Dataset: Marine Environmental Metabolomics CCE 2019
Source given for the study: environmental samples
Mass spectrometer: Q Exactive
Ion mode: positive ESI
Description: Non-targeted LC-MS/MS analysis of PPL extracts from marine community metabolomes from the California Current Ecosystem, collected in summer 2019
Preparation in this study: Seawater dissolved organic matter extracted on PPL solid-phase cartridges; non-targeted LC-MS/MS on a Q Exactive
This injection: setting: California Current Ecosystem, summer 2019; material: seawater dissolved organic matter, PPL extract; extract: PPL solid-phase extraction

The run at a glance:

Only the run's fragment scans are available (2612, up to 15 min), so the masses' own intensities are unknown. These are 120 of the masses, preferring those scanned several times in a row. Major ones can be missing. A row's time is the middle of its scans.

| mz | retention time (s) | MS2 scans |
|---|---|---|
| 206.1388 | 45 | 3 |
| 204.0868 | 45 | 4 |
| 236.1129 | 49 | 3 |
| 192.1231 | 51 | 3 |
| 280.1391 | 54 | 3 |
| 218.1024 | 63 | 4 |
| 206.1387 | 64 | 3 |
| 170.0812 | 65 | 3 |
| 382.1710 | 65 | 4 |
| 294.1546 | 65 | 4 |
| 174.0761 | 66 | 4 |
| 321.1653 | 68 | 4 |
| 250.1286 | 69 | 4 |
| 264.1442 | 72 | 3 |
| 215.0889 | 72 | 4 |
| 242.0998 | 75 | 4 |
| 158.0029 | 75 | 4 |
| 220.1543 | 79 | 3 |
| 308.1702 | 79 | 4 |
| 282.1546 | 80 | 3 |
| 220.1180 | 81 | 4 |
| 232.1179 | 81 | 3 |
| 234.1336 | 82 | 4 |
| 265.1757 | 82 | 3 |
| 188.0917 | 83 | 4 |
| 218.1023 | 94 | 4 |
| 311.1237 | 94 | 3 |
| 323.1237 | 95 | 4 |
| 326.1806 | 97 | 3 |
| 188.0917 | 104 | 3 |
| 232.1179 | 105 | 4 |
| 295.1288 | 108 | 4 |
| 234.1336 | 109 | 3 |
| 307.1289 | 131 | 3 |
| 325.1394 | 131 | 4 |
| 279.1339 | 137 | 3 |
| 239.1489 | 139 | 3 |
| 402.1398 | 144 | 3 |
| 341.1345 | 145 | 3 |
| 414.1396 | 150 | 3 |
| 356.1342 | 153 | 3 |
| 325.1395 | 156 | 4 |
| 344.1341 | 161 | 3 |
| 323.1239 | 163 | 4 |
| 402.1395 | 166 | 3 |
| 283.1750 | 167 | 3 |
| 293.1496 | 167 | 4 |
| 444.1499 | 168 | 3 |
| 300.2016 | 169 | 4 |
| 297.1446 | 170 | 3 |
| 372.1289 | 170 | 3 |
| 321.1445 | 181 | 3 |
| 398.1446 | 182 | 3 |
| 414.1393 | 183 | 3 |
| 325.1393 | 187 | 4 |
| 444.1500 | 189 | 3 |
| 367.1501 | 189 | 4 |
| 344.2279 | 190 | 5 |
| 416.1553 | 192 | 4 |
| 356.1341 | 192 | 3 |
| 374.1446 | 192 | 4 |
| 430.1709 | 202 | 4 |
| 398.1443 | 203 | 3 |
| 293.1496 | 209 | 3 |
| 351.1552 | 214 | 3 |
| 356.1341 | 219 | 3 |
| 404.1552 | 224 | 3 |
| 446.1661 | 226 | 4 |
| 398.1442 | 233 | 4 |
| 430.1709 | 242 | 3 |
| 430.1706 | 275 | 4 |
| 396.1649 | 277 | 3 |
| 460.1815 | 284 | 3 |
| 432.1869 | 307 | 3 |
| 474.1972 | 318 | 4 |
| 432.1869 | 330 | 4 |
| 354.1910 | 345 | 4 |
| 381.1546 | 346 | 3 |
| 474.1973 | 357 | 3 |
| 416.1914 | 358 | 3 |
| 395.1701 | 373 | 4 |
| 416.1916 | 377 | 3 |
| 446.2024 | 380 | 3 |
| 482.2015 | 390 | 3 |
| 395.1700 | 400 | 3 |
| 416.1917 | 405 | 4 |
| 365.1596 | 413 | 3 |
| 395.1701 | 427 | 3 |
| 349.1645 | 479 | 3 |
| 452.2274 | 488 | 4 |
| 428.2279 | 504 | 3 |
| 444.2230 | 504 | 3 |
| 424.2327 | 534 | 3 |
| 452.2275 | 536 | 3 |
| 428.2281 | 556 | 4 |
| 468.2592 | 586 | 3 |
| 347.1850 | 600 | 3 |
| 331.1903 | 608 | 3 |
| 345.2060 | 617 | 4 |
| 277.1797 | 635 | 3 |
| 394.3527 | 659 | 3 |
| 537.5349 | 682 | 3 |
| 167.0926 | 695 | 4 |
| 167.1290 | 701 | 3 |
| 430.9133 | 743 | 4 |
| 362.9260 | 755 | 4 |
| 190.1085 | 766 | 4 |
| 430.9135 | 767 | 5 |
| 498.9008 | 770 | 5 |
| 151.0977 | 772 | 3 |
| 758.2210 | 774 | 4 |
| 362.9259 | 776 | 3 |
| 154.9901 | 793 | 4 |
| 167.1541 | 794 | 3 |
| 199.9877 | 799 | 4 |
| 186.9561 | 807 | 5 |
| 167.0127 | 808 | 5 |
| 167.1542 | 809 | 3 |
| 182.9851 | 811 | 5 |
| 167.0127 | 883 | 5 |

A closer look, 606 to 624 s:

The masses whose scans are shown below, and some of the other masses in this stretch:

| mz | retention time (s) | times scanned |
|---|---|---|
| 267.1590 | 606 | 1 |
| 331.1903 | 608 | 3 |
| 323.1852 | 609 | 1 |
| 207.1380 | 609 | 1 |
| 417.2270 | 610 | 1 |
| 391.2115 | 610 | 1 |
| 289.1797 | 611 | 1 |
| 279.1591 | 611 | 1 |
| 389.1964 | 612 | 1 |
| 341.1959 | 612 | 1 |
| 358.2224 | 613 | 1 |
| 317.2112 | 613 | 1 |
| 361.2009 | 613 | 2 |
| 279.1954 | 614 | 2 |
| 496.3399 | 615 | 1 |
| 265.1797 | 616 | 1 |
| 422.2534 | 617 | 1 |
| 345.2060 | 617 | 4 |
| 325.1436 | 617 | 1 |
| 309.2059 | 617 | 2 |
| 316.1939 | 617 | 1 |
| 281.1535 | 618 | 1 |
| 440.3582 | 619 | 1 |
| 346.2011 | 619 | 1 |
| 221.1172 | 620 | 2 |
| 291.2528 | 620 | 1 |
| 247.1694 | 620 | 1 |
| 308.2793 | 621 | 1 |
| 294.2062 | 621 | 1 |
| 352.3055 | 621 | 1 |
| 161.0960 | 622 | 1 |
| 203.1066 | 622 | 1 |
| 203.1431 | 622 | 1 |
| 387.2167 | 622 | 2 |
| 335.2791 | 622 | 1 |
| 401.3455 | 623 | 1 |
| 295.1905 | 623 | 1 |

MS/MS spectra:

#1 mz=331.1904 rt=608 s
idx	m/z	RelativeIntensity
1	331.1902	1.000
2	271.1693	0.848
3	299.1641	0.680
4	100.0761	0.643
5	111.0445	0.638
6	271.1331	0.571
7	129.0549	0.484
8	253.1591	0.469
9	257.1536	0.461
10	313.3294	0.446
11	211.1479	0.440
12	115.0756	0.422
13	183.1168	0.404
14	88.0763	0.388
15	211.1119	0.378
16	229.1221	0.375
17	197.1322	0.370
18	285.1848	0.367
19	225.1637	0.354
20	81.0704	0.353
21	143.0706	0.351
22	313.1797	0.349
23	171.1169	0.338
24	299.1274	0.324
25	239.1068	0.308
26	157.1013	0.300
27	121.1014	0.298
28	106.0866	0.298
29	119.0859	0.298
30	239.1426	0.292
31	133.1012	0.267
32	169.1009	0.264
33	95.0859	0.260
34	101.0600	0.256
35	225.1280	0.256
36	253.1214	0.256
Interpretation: Ion formula C20H27O4+; adduct and structure open. (p = 1.00).
Fragment ions:
- 331.1902 = precursor
- 313.1797 = C20H25O3+ loss of H2O
- 299.1641 = C19H23O3+ loss of CH4O
- 285.1848 = C19H25O2+ loss of CH2O2
- 271.1693 = C18H23O2+ loss of C2H4O2
- 271.1331 = C17H19O3+ loss of C3H8O
- 257.1536 = C17H21O2+ loss of C3H6O2
- 253.1591 = C18H21O+ loss of C2H6O3
- 229.1221 = C15H17O2+
- 225.1637 = C17H21+
- 225.1280 = C16H17O+
- 211.1479 = C16H19+
- 211.1119 = C15H15O+
- 197.1322 = C15H17+
- 183.1168 = C14H15+
- 171.1169 = C13H15+
- 169.1009 = C13H13+
- 157.1013 = C12H13+
- 143.0706 = C7H11O3+
- 133.1012 = C10H13+
- 129.0549 = C6H9O3+
- 121.1014 = C9H13+
- 119.0859 = C9H11+
- 115.0756 = C6H11O2+
- 111.0445 = C6H7O2+
- 101.0600 = C5H9O2+
- 95.0859 = C7H11+
- 81.0704 = C6H9+

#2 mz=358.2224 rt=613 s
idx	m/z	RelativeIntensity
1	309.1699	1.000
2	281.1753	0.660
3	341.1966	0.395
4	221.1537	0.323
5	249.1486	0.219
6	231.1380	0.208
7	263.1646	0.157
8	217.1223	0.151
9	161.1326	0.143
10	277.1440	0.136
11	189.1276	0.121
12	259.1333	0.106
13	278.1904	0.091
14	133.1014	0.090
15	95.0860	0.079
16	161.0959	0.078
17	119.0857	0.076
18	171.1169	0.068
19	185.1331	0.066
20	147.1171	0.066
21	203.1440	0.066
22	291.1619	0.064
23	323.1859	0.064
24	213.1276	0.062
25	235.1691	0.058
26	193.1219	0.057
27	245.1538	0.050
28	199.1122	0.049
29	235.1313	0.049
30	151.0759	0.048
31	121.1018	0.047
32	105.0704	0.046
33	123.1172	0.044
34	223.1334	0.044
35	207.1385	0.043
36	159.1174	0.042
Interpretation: Likely formula C18H28O6 ([M+NH4]+, ion C18H32NO6+). (p = 1.00).
Fragment ions:
- 341.1966 = C18H29O6+ loss of NH3
- 323.1859 = C18H27O5+ loss of H2O + NH3
- 309.1699 = C17H25O5+
- 281.1753 = C16H25O4+ loss of C2H7NO2
- 277.1440 = C16H21O4+
- 263.1646 = C16H23O3+
- 259.1333 = C16H19O3+
- 249.1486 = C15H21O3+
- 245.1538 = C16H21O2+
- 235.1691 = C15H23O2+
- 231.1380 = C15H19O2+
- 223.1334 = C13H19O3+
- 221.1537 = C14H21O2+
- 213.1276 = C15H17O+
- 207.1385 = C13H19O2+
- 189.1276 = C13H17O+
- 185.1331 = C14H17+
- 171.1169 = C13H15+
- 161.1326 = C12H17+
- 161.0959 = C11H13O+
- 159.1174 = C12H15+
- 151.0759 = C9H11O2+
- 147.1171 = C11H15+
- 133.1014 = C10H13+
- 123.1172 = C9H15+
- 121.1018 = C9H13+
- 119.0857 = C9H11+
- 105.0704 = C8H9+
- 95.0860 = C7H11+

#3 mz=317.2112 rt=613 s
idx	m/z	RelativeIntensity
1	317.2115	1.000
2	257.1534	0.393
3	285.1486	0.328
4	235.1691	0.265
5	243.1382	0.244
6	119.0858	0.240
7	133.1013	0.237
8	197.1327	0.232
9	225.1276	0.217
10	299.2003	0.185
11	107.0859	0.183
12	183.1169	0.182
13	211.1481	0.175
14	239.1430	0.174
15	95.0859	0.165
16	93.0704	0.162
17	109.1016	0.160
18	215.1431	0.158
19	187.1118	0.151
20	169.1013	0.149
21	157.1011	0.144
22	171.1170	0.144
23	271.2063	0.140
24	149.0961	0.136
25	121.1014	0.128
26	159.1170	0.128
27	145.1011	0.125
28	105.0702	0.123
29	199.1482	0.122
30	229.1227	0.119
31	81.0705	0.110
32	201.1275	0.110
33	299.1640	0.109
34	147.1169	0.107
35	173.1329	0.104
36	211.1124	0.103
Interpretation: Ion formula C20H29O3+; adduct and structure open. (p = 1.00).
Fragment ions:
- 317.2115 = precursor
- 299.2003 = C20H27O2+ loss of H2O
- 271.2063 = C19H27O+ loss of CH2O2
- 257.1534 = C17H21O2+ loss of C3H8O
- 243.1382 = C16H19O2+ loss of C4H10O
- 239.1430 = C17H19O+
- 235.1691 = C15H23O2+ loss of C5H6O
- 229.1227 = C15H17O2+ loss of C5H12O
- 215.1431 = C15H19O+
- 211.1481 = C16H19+
- 201.1275 = C14H17O+
- 199.1482 = C15H19+
- 197.1327 = C15H17+
- 187.1118 = C13H15O+
- 183.1169 = C14H15+
- 173.1329 = C13H17+
- 171.1170 = C13H15+
- 169.1013 = C13H13+
- 159.1170 = C12H15+
- 157.1011 = C12H13+
- 149.0961 = C10H13O+
- 147.1169 = C11H15+
- 145.1011 = C11H13+
- 133.1013 = C10H13+
- 121.1014 = C9H13+
- 119.0858 = C9H11+
- 109.1016 = C8H13+
- 107.0859 = C8H11+
- 105.0702 = C8H9+
- 95.0859 = C7H11+
- 93.0704 = C7H9+
- 81.0705 = C6H9+

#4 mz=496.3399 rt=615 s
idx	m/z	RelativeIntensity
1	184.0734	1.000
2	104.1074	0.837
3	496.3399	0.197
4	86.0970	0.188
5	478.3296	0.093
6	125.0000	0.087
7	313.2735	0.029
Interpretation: LPC 16:0, C24H50NO7P, [M+H]+; lysophosphatidylcholine by its class-specific fragments.
Fragment ions:
- 496.3399 = precursor
- 478.3296 = C24H49NO6P+ loss of H2O
- 184.0734 = C5H15NO4P+
- 125.0000 = C2H6O4P+
- 104.1074 = C5H14NO+
- 86.0970 = C5H12N+

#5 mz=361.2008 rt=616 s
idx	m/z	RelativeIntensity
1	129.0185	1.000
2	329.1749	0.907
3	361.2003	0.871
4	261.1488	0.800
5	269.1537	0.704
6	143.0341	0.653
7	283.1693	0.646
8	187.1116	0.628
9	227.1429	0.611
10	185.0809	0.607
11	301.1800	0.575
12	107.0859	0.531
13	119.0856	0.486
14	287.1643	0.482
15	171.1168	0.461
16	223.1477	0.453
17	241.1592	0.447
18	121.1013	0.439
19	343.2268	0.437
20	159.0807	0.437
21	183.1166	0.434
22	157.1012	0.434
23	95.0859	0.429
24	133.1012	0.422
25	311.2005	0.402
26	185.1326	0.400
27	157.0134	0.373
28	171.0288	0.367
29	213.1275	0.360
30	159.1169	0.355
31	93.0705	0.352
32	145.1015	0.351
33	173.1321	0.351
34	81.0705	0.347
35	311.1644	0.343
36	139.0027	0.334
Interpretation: Ion formula C21H29O5+; adduct and structure open. (p = 1.00).
Fragment ions:
- 361.2003 = precursor
- 329.1749 = C20H25O4+ loss of CH4O
- 311.1644 = C20H23O3+
- 301.1800 = C19H25O3+ loss of C2H4O2
- 287.1643 = C18H23O3+ loss of C3H6O2
- 283.1693 = C19H23O2+ loss of C2H6O3
- 269.1537 = C18H21O2+ loss of C3H8O3
- 261.1488 = C16H21O3+
- 241.1592 = C17H21O+
- 227.1429 = C16H19O+
- 213.1275 = C15H17O+
- 187.1116 = C13H15O+
- 185.1326 = C14H17+
- 185.0809 = C9H13O4+
- 183.1166 = C14H15+
- 173.1321 = C13H17+
- 171.1168 = C13H15+
- 171.0288 = C7H7O5+
- 159.1169 = C12H15+
- 159.0807 = C11H11O+
- 157.1012 = C12H13+
- 157.0134 = C6H5O5+
- 145.1015 = C11H13+
- 143.0341 = C6H7O4+
- 133.1012 = C10H13+
- 129.0185 = C5H5O4+
- 121.1013 = C9H13+
- 119.0856 = C9H11+
- 107.0859 = C8H11+
- 95.0859 = C7H11+
- 93.0705 = C7H9+
- 81.0705 = C6H9+

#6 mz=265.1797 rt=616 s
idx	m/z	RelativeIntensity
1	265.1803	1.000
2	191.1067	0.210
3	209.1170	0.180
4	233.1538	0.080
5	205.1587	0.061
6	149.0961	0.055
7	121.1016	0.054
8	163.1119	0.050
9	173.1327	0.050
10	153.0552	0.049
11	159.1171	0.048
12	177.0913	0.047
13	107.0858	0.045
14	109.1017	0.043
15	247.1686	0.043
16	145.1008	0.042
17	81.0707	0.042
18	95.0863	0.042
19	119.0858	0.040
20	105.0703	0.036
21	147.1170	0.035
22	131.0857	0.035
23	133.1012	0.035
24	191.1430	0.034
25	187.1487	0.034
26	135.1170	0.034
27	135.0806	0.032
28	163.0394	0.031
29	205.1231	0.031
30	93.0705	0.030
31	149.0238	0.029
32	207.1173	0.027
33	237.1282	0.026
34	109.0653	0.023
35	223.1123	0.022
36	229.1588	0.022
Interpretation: Ion formula C16H25O3+; adduct and structure open. (p = 1.00).
Fragment ions:
- 265.1803 = precursor
- 233.1538 = C15H21O2+ loss of CH4O
- 229.1588 = C16H21O+ loss of 2 H2O
- 209.1170 = C12H17O3+ loss of C4H8
- 205.1587 = C14H21O+ loss of C2H4O2
- 205.1231 = C13H17O2+ loss of C3H8O
- 191.1430 = C13H19O+ loss of C3H6O2
- 191.1067 = C12H15O2+ loss of C4H10O
- 187.1487 = C14H19+ loss of C2H6O3
- 177.0913 = C11H13O2+ loss of C5H12O
- 173.1327 = C13H17+ loss of C3H8O3
- 163.1119 = C11H15O+
- 159.1171 = C12H15+
- 153.0552 = C8H9O3+
- 149.0961 = C10H13O+
- 147.1170 = C11H15+
- 145.1008 = C11H13+
- 135.1170 = C10H15+
- 135.0806 = C9H11O+
- 133.1012 = C10H13+
- 131.0857 = C10H11+
- 121.1016 = C9H13+
- 119.0858 = C9H11+
- 109.1017 = C8H13+
- 109.0653 = C7H9O+
- 107.0858 = C8H11+
- 105.0703 = C8H9+
- 95.0863 = C7H11+
- 93.0705 = C7H9+
- 81.0707 = C6H9+

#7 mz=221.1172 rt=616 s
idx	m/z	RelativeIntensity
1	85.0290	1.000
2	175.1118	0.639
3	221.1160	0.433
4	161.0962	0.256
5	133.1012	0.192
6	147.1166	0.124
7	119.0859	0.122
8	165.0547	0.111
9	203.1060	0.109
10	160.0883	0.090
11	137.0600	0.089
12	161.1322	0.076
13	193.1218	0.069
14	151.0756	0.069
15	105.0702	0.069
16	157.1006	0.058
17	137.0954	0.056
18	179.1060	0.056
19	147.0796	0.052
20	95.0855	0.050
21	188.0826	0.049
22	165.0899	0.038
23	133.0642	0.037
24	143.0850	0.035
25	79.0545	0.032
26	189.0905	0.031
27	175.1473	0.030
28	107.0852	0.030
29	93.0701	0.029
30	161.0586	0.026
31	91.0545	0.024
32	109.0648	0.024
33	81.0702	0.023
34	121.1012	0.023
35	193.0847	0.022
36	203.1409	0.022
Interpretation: Ion formula C13H17O3+; adduct and structure open. (p = 1.00).
Fragment ions:
- 221.1160 = precursor
- 175.1118 = C12H15O+ loss of CH2O2
- 165.0547 = C9H9O3+ loss of C4H8
- 161.0962 = C11H13O+ loss of C2H4O2
- 151.0756 = C9H11O2+ loss of C4H6O
- 147.1166 = C11H15+ loss of C2H2O3
- 137.0600 = C8H9O2+ loss of C5H8O
- 133.1012 = C10H13+ loss of C3H4O3
- 119.0859 = C9H11+
- 105.0702 = C8H9+
- 95.0855 = C7H11+
- 85.0290 = C4H5O2+

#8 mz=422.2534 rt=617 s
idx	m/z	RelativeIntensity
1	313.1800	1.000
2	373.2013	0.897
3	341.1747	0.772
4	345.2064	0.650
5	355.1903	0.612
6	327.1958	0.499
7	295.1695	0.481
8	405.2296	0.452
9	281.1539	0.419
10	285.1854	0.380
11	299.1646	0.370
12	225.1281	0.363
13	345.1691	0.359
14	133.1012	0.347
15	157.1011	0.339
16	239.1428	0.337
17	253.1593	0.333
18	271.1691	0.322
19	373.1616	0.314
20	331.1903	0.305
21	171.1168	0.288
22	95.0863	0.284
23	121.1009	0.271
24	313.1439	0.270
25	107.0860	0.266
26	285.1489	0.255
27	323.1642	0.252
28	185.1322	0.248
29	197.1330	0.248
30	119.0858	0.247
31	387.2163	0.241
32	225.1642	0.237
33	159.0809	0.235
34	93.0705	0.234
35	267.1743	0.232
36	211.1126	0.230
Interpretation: Likely formula C23H32O6 ([M+NH4]+, ion C23H36NO6+). (p = 0.99).
Fragment ions:
- 405.2296 = C23H33O6+ loss of NH3
- 387.2163 = C23H31O5+ loss of H2O + NH3
- 373.2013 = C22H29O5+
- 355.1903 = C22H27O4+
- 345.2064 = C21H29O4+ loss of C2H7NO2
- 341.1747 = C21H25O4+
- 331.1903 = C20H27O4+ loss of C3H9NO2
- 327.1958 = C21H27O3+
- 323.1642 = C21H23O3+
- 313.1800 = C20H25O3+
- 295.1695 = C20H23O2+
- 285.1854 = C19H25O2+
- 271.1691 = C18H23O2+
- 225.1642 = C17H21+
- 225.1281 = C16H17O+
- 211.1126 = C15H15O+
- 197.1330 = C15H17+
- 185.1322 = C14H17+
- 171.1168 = C13H15+
- 159.0809 = C11H11O+
- 157.1011 = C12H13+
- 133.1012 = C10H13+
- 121.1009 = C9H13+
- 119.0858 = C9H11+
- 107.0860 = C8H11+
- 95.0863 = C7H11+
- 93.0705 = C7H9+

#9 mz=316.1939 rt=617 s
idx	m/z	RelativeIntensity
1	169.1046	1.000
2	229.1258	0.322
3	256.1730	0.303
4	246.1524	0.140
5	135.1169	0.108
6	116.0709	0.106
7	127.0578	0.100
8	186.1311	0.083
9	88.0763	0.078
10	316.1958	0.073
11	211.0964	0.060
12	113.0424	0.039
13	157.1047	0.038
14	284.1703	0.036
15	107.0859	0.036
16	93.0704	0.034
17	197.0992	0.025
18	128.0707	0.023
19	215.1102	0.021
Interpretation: Likely formula C16H29NO3S ([M+H]+, ion C16H30NO3S+). (p = 0.89). Likely class: Carboxylic acids and derivatives.
Fragment ions:
- 316.1958 = precursor
- 256.1730 = C14H26NOS+ loss of C2H4O2
- 246.1524 = C12H24NO2S+ loss of C4H6O
- 229.1258 = C12H21O2S+ loss of C4H9NO
- 186.1311 = C10H20NS+
- 169.1046 = C10H17S+
- 135.1169 = C10H15+
- 127.0578 = C7H11S+
- 116.0709 = C5H10NO2+
- 88.0763 = C4H10NO+

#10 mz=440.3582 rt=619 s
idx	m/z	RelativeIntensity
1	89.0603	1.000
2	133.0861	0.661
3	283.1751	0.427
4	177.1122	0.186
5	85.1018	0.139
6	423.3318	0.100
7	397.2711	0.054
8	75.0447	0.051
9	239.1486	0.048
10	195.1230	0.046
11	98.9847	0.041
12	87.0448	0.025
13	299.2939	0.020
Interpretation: Likely formula C22H46O7 ([M+NH4]+, ion C22H50NO7+). (p = 0.97). Likely class: Organooxygen compounds.
Chance of each structure for C22H46O7 [M+NH4]+:
- CCCCCCCCCCOCCOCCOCCOCCOCCOCCO (0.45)
- CC(C)CCCCCCCOCCOCCOCCOCCOCCOCCO (0.06)
- something else (0.49)
Fragment ions:
- 423.3318 = C22H47O7+ loss of NH3
- 283.1751 = C12H27O7+
- 195.1230 = C8H19O5+
- 177.1122 = C8H17O4+
- 133.0861 = C6H13O3+
- 89.0603 = C4H9O2+
- 85.1018 = C6H13+
- 75.0447 = C3H7O2+

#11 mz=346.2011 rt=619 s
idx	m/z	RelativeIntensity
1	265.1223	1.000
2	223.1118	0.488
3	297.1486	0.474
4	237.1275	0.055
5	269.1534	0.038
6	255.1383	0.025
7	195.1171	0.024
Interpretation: Ion formula probably C20H28NO4+. (p = 0.90).
Fragment ions:
- 297.1486 = C19H21O3+
- 265.1223 = C18H17O2+
- 237.1275 = C17H17O+

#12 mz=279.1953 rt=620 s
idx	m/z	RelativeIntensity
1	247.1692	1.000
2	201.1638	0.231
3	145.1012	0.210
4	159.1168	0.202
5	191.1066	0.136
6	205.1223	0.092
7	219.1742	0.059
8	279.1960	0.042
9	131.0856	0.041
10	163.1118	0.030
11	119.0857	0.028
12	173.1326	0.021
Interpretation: Ion formula C17H27O3+; adduct and structure open. (p = 1.00).
Fragment ions:
- 279.1960 = precursor
- 247.1692 = C16H23O2+ loss of CH4O
- 219.1742 = C15H23O+ loss of C2H4O2
- 205.1223 = C13H17O2+ loss of C4H10O
- 201.1638 = C15H21+ loss of C2H6O3
- 191.1066 = C12H15O2+ loss of C5H12O
- 159.1168 = C12H15+
- 145.1012 = C11H13+
- 131.0856 = C10H11+

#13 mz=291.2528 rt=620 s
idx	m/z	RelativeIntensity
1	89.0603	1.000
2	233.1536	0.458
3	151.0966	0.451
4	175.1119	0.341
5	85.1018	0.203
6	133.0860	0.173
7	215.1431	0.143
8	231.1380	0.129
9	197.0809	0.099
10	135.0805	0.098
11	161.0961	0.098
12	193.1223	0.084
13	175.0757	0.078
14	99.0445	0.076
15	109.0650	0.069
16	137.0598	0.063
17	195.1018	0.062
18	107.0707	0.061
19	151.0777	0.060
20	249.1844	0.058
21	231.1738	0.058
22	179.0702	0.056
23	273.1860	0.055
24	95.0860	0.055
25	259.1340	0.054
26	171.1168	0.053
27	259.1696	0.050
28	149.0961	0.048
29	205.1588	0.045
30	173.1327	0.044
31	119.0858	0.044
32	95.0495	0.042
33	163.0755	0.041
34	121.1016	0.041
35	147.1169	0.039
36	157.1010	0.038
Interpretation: Likely formula C16H34O4 ([M+H]+, ion C16H35O4+). (p = 0.91). Likely class: Organooxygen compounds.
Chance of each structure for C16H34O4 [M+H]+:
- 2-[2-(2-decoxyethoxy)ethoxy]ethanol, CCCCCCCCCCOCCOCCOCCO (0.38)
- something else (0.62)
Fragment ions:
- 151.0966 = C6H15O4+
- 121.1016 = C9H13+
- 119.0858 = C9H11+
- 109.0650 = C7H9O+
- 107.0707 = C4H11O3+
- 99.0445 = C5H7O2+
- 95.0860 = C7H11+
- 95.0495 = C6H7O+
- 85.1018 = C6H13+

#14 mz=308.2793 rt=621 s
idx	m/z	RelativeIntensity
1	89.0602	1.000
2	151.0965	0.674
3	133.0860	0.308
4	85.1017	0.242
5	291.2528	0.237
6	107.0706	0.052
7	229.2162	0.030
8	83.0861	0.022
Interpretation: Elutes with scan 13, and the two masses fit one molecule, C16H34O4, as [M+H]+ there and [M+NH4]+ here. [M+NH4]+ of C16H34O4; a weak lead is 2-[2-(2-decoxyethoxy)ethoxy]ethanol, CCCCCCCCCCOCCOCCOCCO or something close to it. (p = 0.56). Likely class: Organooxygen compounds.
Fragment ions:
- 291.2528 = C16H35O4+ loss of NH3
- 151.0965 = C6H15O4+
- 107.0706 = C4H11O3+
- 85.1017 = C6H13+

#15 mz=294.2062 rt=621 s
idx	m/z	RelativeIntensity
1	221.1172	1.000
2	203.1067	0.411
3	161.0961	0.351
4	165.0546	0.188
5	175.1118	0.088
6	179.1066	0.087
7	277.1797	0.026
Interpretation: Ion formula C17H28NO3+; adduct and structure open. (p = 1.00). Likely class: Benzene and substituted derivatives.
Fragment ions:
- 221.1172 = C13H17O3+ loss of C4H11N
- 179.1066 = C11H15O2+
- 175.1118 = C12H15O+
- 165.0546 = C9H9O3+
- 161.0961 = C11H13O+

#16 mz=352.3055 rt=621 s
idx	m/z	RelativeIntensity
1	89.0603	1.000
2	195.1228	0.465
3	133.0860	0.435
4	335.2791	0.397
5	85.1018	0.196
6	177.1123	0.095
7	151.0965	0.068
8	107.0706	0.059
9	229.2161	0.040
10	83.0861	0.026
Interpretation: Likely formula C18H38O5 ([M+NH4]+, ion C18H42NO5+). (p = 0.99). Likely class: Organooxygen compounds.
Chance of each structure for C18H38O5 [M+NH4]+:
- 2-[2-[2-(2-decoxyethoxy)ethoxy]ethoxy]ethanol, CCCCCCCCCCOCCOCCOCCOCCO (0.37)
- 2-[2-[2-[2-(8-methylnonoxy)ethoxy]ethoxy]ethoxy]ethanol, CC(C)CCCCCCCOCCOCCOCCOCCO (0.05)
- something else (0.58)
Fragment ions:
- 335.2791 = C18H39O5+ loss of NH3
- 195.1228 = C8H19O5+
- 151.0965 = C6H15O4+
- 107.0706 = C4H11O3+
- 85.1018 = C6H13+

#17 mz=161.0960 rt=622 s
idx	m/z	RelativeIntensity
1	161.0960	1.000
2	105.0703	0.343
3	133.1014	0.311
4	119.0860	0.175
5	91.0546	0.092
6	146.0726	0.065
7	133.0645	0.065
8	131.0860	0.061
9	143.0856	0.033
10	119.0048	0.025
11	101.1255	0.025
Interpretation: Ion formula C11H13O+; adduct and structure open. (p = 1.00).
Fragment ions:
- 161.0960 = precursor
- 146.0726 = C10H10O+•
- 143.0856 = C11H11+ loss of H2O
- 133.1014 = C10H13+ loss of CO
- 133.0645 = C9H9O+ loss of C2H4
- 131.0860 = C10H11+ loss of CH2O
- 119.0860 = C9H11+ loss of C2H2O
- 105.0703 = C8H9+ loss of C3H4O
- 91.0546 = C7H7+ loss of C4H6O

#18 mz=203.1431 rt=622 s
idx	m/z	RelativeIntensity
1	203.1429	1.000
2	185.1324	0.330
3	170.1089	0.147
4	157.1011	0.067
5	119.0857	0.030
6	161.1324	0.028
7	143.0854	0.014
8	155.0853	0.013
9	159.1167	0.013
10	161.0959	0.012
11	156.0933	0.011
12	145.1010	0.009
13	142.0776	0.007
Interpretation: Ion formula C14H19O+; adduct and structure open. (p = 1.00).
Fragment ions:
- 203.1429 = precursor
- 185.1324 = C14H17+ loss of H2O
- 170.1089 = C13H14+•
- 161.1324 = C12H17+ loss of C2H2O
- 157.1011 = C12H13+ loss of C2H6O
- 155.0853 = C12H11+
- 143.0854 = C11H11+ loss of C3H8O
- 119.0857 = C9H11+ loss of C5H8O

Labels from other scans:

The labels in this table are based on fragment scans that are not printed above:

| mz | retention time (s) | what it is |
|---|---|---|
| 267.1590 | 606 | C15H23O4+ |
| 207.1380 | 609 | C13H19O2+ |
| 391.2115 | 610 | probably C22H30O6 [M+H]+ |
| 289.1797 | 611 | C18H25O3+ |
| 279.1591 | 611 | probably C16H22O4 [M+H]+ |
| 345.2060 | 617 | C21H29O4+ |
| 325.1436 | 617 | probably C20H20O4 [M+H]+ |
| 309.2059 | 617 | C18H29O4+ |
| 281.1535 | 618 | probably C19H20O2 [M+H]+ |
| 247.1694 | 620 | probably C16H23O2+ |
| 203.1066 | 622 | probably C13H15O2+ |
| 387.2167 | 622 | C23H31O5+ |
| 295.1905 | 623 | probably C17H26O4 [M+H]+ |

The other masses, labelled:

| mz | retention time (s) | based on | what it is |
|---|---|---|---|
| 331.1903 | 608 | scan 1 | C20H27O4+ |
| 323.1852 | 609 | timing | probably [M+H-H2O]+ of the molecule that gives 358.2224 (C18H28O6) |
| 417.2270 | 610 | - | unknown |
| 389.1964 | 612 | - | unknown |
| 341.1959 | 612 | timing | probably [M+H]+ of the molecule that gives 358.2224 (C18H28O6) |
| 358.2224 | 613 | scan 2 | probably C18H28O6 [M+NH4]+ |
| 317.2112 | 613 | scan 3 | C20H29O3+ |
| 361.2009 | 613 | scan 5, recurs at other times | C21H29O5+ (perhaps background, or a peak's tail) |
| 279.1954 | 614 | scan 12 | C17H27O3+ |
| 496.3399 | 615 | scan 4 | LPC 16:0, C24H50NO7P [M+H]+ |
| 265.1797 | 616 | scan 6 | C16H25O3+ |
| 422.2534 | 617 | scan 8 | probably C23H32O6 [M+NH4]+ |
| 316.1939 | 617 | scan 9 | probably C16H29NO3S [M+H]+ |
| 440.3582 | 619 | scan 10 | probably C22H46O7 [M+NH4]+ |
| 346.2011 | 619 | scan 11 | tentatively C20H28NO4+ |
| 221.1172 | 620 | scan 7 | C13H17O3+ |
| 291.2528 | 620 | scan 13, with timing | probably [M+H]+ of the molecule that gives 308.2793 (tentatively 2-[2-(2-decoxyethoxy)ethoxy]ethanol or an isomer), usually a lab contaminant |
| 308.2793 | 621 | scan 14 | tentatively 2-[2-(2-decoxyethoxy)ethoxy]ethanol or an isomer, C16H34O4 [M+NH4]+, usually a lab contaminant |
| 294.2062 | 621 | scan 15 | C17H28NO3+ |
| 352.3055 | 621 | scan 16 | probably C18H38O5 [M+NH4]+ |
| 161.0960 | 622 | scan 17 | C11H13O+ |
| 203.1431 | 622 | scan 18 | C14H19O+ |
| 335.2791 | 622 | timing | probably [M+H]+ of the molecule that gives 352.3055 (C18H38O5) |
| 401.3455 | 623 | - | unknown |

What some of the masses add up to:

- At 613 s, 3 masses probably come from one molecule, C18H28O6: 358.2224 [M+NH4]+, 341.1959 [M+H]+ and 323.1852 [M+H-H2O]+.
- At 621 s, 2 masses probably come from one molecule, tentatively 2-[2-(2-decoxyethoxy)ethoxy]ethanol or an isomer (C16H34O4), usually a lab contaminant: 308.2793 [M+NH4]+ and 291.2528 [M+H]+.
- At 621 s, 2 masses probably come from one molecule, C18H38O5: 352.3055 [M+NH4]+ and 335.2791 [M+H]+.